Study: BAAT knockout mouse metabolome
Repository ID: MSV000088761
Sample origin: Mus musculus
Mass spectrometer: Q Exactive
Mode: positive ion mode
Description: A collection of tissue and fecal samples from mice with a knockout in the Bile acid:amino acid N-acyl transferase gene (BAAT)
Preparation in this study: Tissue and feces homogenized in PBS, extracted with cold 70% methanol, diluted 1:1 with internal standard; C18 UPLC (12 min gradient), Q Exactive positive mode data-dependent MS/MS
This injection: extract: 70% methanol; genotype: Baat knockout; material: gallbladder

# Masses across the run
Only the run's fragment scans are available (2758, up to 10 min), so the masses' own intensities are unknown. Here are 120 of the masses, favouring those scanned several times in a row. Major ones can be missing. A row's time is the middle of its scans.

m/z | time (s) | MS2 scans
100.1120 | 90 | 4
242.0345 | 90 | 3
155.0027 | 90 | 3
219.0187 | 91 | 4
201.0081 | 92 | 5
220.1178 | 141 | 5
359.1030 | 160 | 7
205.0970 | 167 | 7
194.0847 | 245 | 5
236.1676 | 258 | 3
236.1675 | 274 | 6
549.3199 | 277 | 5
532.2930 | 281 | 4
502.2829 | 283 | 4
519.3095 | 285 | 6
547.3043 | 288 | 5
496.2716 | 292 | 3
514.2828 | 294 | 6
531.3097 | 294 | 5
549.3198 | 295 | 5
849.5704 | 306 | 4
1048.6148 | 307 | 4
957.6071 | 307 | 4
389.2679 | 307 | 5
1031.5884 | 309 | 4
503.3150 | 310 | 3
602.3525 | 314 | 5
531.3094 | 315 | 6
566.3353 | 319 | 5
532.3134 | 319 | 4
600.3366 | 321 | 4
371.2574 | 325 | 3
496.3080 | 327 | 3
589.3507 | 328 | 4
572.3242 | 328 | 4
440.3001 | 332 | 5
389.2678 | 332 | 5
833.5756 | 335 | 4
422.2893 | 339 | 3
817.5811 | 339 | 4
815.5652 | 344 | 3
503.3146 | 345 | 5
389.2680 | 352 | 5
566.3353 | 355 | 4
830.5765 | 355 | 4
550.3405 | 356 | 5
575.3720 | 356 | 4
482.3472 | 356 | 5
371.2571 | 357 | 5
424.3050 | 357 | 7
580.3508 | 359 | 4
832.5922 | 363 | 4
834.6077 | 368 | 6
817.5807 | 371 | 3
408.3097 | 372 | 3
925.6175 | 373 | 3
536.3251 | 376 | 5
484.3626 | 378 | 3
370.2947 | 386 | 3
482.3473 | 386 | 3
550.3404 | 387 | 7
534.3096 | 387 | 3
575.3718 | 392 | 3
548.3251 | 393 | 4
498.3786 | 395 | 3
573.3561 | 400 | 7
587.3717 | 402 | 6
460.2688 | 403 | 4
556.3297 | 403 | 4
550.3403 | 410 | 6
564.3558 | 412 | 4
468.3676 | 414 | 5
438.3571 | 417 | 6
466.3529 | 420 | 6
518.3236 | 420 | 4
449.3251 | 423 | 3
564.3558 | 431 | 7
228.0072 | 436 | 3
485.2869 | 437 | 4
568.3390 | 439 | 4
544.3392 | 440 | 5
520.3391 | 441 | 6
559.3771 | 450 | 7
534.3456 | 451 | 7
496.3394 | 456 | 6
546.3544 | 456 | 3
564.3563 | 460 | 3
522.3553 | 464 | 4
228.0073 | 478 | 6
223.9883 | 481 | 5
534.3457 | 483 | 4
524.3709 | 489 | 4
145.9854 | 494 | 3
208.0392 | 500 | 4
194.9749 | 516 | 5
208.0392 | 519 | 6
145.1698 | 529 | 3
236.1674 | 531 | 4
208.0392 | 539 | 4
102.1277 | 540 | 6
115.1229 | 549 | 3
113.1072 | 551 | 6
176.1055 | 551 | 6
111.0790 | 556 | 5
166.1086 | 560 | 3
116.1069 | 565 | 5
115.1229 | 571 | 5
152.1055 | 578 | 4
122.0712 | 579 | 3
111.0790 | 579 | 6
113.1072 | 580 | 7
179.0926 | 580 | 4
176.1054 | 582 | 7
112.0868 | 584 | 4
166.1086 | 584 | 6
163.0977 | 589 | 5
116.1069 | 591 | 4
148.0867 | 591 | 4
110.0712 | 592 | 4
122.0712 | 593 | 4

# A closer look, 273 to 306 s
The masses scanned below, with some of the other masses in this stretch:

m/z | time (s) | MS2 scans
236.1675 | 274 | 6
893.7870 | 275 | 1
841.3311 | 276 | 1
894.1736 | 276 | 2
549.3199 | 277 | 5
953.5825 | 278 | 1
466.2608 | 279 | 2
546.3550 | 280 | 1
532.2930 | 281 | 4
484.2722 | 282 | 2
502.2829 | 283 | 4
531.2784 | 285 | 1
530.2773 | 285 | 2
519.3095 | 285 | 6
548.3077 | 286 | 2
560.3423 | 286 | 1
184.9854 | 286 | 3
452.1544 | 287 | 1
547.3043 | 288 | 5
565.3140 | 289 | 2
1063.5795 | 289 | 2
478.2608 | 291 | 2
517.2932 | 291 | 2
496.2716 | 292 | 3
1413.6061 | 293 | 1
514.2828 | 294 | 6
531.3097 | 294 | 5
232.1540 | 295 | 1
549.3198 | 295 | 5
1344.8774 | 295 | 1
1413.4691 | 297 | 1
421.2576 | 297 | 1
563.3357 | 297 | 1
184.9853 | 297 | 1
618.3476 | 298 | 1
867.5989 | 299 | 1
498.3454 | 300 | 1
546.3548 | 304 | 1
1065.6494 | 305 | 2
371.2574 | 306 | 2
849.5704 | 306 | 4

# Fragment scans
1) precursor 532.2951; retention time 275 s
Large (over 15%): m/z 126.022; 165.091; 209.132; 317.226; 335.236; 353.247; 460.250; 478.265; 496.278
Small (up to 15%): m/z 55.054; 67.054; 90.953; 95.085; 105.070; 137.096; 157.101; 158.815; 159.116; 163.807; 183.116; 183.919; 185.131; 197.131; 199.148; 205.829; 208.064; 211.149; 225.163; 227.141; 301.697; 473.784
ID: Mass differences fit 3 H2O to 478.265. Assigned product ions: 335.236 C24H31O+, 165.091 C10H13O2+, 126.022 C2H8NO3S+. Best ion formula, uncertain: C26H46NO8S+. Class: Steroids and steroid derivatives.
Candidates for C26H45NO8S [M+H]+, with the chance of each: CC(CCC(=O)NCCS(=O)(=O)O)C1CCC2C3C(O)CC4C(O)C(O)CCC4(C)C3CC(O)C12C (0.10) | CC(CCC(=O)NCCS(=O)(=O)O)C1CCC2(O)C3C(O)CC4CC(O)CC(O)C4(C)C3CCC12C (0.08) | CCC12CCC(O)CC1C(O)C(O)C1C3CCC(C(C)CCC(=O)NCCS(=O)(=O)O)C3C(O)CC12 (0.04) | not listed (0.78)

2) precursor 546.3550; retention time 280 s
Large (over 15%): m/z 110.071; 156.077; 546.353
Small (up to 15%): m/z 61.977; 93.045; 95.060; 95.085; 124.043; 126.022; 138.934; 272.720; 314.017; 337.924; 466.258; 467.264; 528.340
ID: Ion C30H48N3O6+, likely [M+H]+ of C30H47N3O6; structure open. A better scan would help confirm this.
Candidates for C30H47N3O6 [M+H]+, with the chance of each: His-CA, CC(CCC(=O)NC(Cc1cnc[nH]1)C(=O)O)C1CCC2C3C(O)CC4CC(O)CCC4(C)C3CC(O)C12C (0.10) | His-bMCA, CC(CCC(=O)NC(Cc1cnc[nH]1)C(=O)O)C1CCC2C3C(O)C(O)C4CC(O)CCC4(C)C3CCC12C (in silico) (0.05) | not listed (0.85)

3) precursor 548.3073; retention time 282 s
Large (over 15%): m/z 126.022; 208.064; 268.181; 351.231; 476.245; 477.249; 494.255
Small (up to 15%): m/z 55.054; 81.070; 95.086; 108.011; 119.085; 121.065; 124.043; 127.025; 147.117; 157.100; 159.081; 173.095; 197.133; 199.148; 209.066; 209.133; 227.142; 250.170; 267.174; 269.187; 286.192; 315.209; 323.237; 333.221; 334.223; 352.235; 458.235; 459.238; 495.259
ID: Ion C26H47N2O8S+, likely [M+NH4]+ of C26H43NO8S; structure open. Class: Steroids and steroid derivatives. The selected precursor is its M+1 isotope peak.

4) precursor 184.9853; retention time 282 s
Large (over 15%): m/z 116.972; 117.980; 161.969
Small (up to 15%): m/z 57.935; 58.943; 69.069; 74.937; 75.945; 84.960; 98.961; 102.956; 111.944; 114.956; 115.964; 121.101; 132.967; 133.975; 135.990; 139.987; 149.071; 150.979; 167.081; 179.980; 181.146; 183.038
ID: Likely inorganic or metal-containing ion.

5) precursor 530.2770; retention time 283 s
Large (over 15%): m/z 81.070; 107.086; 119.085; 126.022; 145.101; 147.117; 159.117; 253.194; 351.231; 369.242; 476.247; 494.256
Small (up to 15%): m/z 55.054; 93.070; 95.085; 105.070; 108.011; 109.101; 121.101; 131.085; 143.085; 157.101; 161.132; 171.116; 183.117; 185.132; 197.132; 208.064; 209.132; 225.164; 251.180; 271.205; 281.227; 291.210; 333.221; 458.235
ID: Mass differences fit 2 H2O to 494.256, 3 H2O to 476.247. Assigned ions: 494.256 C26H40NO6S+, 476.247 C26H38NO5S+, 369.242 C24H33O3+, 253.194 C19H25+, 126.022 C2H8NO3S+, 119.085 C9H11+. Ion C26H44NO8S+, likely [M+H]+ of C26H43NO8S; structure open. Class: Steroids and steroid derivatives.
Candidates for C26H43NO8S [M+H]+, with the chance of each: CC(C=CC(=O)NCCS(=O)(=O)O)C1CCC2C3C(O)C(O)C4CC(O)CCC4(C)C3CC(O)C12C (0.10) | not listed (0.90)

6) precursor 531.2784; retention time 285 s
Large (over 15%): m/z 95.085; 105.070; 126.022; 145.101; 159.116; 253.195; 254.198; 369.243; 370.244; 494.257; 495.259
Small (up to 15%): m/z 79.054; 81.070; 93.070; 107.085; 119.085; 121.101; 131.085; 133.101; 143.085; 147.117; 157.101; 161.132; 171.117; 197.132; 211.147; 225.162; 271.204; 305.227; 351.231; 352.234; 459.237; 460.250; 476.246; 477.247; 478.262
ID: Mass differences fit 2 H2O to 495.259. Best ion formula, uncertain: C26H44NO8S+. The selected precursor is its M+1 isotope peak.

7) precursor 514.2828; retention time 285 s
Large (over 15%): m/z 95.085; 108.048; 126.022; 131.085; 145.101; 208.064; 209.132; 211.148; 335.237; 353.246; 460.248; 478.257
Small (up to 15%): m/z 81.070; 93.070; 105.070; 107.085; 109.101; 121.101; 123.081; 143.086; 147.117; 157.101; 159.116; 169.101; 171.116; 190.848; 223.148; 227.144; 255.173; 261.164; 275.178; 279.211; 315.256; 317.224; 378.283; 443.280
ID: Ion C26H44NO7S+, likely [M+H]+ of C26H43NO7S; structure open. Class: Steroids and steroid derivatives.
Candidates for C26H43NO7S [M+H]+, with the chance of each: 7-oxo-taurodeoxycholate, CC(CCC(=O)NCCS(=O)(=O)O)C1CCC2C3C(=O)CC4CC(O)CCC4(C)C3CC(O)C12C (0.07) | CC(CCC(=O)NCCS(=O)(=O)O)C1CCC2C3C(=O)C(O)C4CC(O)CCC4(C)C3CCC12C (in silico) (0.06) | not listed (0.87)

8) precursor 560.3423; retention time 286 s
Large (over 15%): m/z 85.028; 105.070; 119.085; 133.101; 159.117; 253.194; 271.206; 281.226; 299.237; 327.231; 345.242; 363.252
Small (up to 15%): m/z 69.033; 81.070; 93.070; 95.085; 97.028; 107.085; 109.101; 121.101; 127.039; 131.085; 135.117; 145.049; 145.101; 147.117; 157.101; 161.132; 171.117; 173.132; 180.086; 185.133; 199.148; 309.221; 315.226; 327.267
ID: Fragments: 363.252 C22H35O4+, 299.237 C21H31O+, 271.206 C19H27O+, 253.194 C19H25+, 105.070 C8H9+, 85.028 C4H5O2+. Ion C28H50NO10+, likely [M+NH4]+ of C28H46O10; structure open. Class: Steroids and steroid derivatives.

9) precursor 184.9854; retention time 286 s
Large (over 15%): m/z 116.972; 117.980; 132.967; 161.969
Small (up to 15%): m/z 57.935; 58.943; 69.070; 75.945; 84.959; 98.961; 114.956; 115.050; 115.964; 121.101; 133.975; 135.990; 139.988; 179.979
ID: Likely inorganic or metal-containing ion.

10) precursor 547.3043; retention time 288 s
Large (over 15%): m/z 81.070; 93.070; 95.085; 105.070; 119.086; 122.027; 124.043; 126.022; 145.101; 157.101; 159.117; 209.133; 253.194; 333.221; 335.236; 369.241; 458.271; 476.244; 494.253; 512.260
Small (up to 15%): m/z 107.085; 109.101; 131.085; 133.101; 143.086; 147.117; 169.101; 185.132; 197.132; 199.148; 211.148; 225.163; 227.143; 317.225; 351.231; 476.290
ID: Comes out with scan 5, and the two masses fit one molecule, C26H43NO8S, as [M+H]+ there and [M+NH4]+ here. The ion is then C26H47N2O8S+.

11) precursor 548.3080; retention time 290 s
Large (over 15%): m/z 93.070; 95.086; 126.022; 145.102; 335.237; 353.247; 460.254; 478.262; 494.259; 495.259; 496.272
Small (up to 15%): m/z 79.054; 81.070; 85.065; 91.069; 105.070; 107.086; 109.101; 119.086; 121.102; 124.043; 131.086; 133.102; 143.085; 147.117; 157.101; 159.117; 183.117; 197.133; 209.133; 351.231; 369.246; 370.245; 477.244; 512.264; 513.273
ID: Mass differences fit H2O + NH3 to 513.273. Ion C26H47N2O8S+, likely [M+NH4]+ of C26H43NO8S; structure open. The selected precursor is its M+1 isotope peak.

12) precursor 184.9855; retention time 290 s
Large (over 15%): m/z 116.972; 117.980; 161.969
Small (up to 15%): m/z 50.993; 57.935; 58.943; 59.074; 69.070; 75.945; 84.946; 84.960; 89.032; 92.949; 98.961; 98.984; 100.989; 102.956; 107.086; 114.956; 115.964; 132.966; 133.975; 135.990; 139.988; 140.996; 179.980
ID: Likely inorganic or metal-containing ion.

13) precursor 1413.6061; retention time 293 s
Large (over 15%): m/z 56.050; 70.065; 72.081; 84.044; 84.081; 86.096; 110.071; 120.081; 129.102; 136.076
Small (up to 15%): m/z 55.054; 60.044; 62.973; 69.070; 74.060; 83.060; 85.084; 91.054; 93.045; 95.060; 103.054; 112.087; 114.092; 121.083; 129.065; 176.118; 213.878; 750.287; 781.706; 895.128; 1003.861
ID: Fragments with one fitting formula: 120.081 C8H10N+, 110.071 C5H8N3+, 86.096 C5H12N+, 84.081 C5H10N+, 70.065 C4H8N+. Commonly read as 120.081 (phenylalanine immonium), 110.071 (histidine immonium), 86.096 (leucine or isoleucine immonium), though other structures fit. No confident formula. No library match.

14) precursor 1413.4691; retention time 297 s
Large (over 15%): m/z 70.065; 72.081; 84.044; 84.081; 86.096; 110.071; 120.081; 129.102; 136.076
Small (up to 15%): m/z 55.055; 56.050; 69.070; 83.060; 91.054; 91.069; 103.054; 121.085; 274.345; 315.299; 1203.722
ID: Fragments with one fitting formula: 120.081 C8H10N+, 110.071 C5H8N3+, 86.096 C5H12N+, 84.081 C5H10N+, 70.065 C4H8N+. Commonly read as 120.081 (phenylalanine immonium), 110.071 (histidine immonium), 86.096 (leucine or isoleucine immonium), though other structures fit. No confident formula. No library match.

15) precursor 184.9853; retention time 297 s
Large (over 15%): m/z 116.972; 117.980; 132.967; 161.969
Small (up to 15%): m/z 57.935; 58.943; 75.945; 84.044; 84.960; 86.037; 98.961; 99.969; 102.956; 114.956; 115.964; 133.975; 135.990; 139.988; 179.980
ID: Likely inorganic or metal-containing ion.

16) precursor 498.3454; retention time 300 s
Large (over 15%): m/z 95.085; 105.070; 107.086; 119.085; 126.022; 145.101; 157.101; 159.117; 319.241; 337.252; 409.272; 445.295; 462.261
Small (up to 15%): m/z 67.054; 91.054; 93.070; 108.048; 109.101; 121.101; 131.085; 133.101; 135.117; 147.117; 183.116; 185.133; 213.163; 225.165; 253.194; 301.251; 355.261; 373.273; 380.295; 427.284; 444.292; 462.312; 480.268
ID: Best ion formula, uncertain: C27H48NO7+.

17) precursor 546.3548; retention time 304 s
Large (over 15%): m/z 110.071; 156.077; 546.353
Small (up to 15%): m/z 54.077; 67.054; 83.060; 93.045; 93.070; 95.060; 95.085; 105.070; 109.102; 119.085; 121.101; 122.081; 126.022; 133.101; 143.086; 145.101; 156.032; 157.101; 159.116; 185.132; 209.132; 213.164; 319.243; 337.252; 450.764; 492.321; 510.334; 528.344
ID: Assigned ions: 156.077 C6H10N3O2+, 110.071 C5H8N3+. Ion C30H48N3O6+, likely [M+H]+ of C30H47N3O6; structure open. Class: Steroids and steroid derivatives.
Candidates for C30H47N3O6 [M+H]+, with the chance of each: His-CA, CC(CCC(=O)NC(Cc1cnc[nH]1)C(=O)O)C1CCC2C3C(O)CC4CC(O)CCC4(C)C3CC(O)C12C (0.14) | His-bMCA, CC(CCC(=O)NC(Cc1cnc[nH]1)C(=O)O)C1CCC2C3C(O)C(O)C4CC(O)CCC4(C)C3CCC12C (in silico) (0.08) | not listed (0.78)

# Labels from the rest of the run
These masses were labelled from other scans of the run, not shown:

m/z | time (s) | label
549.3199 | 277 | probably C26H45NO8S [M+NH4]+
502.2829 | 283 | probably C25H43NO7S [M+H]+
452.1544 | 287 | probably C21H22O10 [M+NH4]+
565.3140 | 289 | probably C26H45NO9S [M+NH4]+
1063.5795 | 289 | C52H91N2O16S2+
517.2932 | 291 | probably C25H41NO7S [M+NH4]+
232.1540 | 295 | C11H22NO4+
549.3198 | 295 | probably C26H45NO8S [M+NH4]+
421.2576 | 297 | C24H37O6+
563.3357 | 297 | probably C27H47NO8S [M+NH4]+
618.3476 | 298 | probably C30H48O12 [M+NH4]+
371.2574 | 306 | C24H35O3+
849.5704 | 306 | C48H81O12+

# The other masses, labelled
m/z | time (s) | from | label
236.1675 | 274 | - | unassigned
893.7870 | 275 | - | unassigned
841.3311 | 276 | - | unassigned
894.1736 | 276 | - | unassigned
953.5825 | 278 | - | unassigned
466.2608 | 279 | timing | probably [M+H-2H2O]+ of the molecule that gives 502.2829 (C25H43NO7S)
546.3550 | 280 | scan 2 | probably C30H47N3O6 [M+H]+
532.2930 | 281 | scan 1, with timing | probably [M+H]+ of the molecule that gives 549.3199 (C26H45NO8S)
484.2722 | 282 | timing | probably [M+H-H2O]+ of the molecule that gives 502.2829 (C25H43NO7S)
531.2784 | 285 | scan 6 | perhaps an isotope peak of C26H44NO8S+
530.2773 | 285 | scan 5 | probably C26H43NO8S [M+H]+
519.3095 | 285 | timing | probably [M+NH4]+ of the molecule that gives 502.2829 (C25H43NO7S)
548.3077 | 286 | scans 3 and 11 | perhaps an isotope peak of C26H47N2O8S+
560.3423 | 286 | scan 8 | probably C28H46O10 [M+NH4]+
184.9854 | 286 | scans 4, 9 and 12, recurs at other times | probably an inorganic or metal-containing ion (perhaps background, or a peak's tail)
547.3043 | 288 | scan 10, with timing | probably [M+NH4]+ of the molecule that gives 530.2773 (C26H43NO8S)
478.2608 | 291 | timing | probably [M+H-2H2O]+ of the molecule that gives 514.2828 (C26H43NO7S)
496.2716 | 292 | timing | probably [M+H-H2O]+ of the molecule that gives 514.2828 (C26H43NO7S)
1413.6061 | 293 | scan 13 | unassigned
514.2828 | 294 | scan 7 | probably C26H43NO7S [M+H]+
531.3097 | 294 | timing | probably [M+NH4]+ of the molecule that gives 514.2828 (C26H43NO7S)
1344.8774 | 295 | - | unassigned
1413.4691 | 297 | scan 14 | unassigned
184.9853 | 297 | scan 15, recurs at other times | probably an inorganic or metal-containing ion (perhaps background, or a peak's tail)
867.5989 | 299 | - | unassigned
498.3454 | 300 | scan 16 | tentatively C27H48NO7+
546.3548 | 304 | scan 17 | probably C30H47N3O6 [M+H]+
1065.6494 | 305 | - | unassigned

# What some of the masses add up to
- At 277 s, 2 masses probably come from one molecule, C26H45NO8S: 549.3199 [M+NH4]+ and 532.2930 [M+H]+.
- At 283 s, 4 masses probably come from one molecule, C25H43NO7S: 502.2829 [M+H]+, 519.3095 [M+NH4]+, 484.2722 [M+H-H2O]+ and 466.2608 [M+H-2H2O]+.
- At 285 s, 2 masses probably come from one molecule, C26H43NO8S: 530.2773 [M+H]+ and 547.3043 [M+NH4]+.
- At 294 s, 4 masses probably come from one molecule, C26H43NO7S: 514.2828 [M+H]+, 531.3097 [M+NH4]+, 496.2716 [M+H-H2O]+ and 478.2608 [M+H-2H2O]+.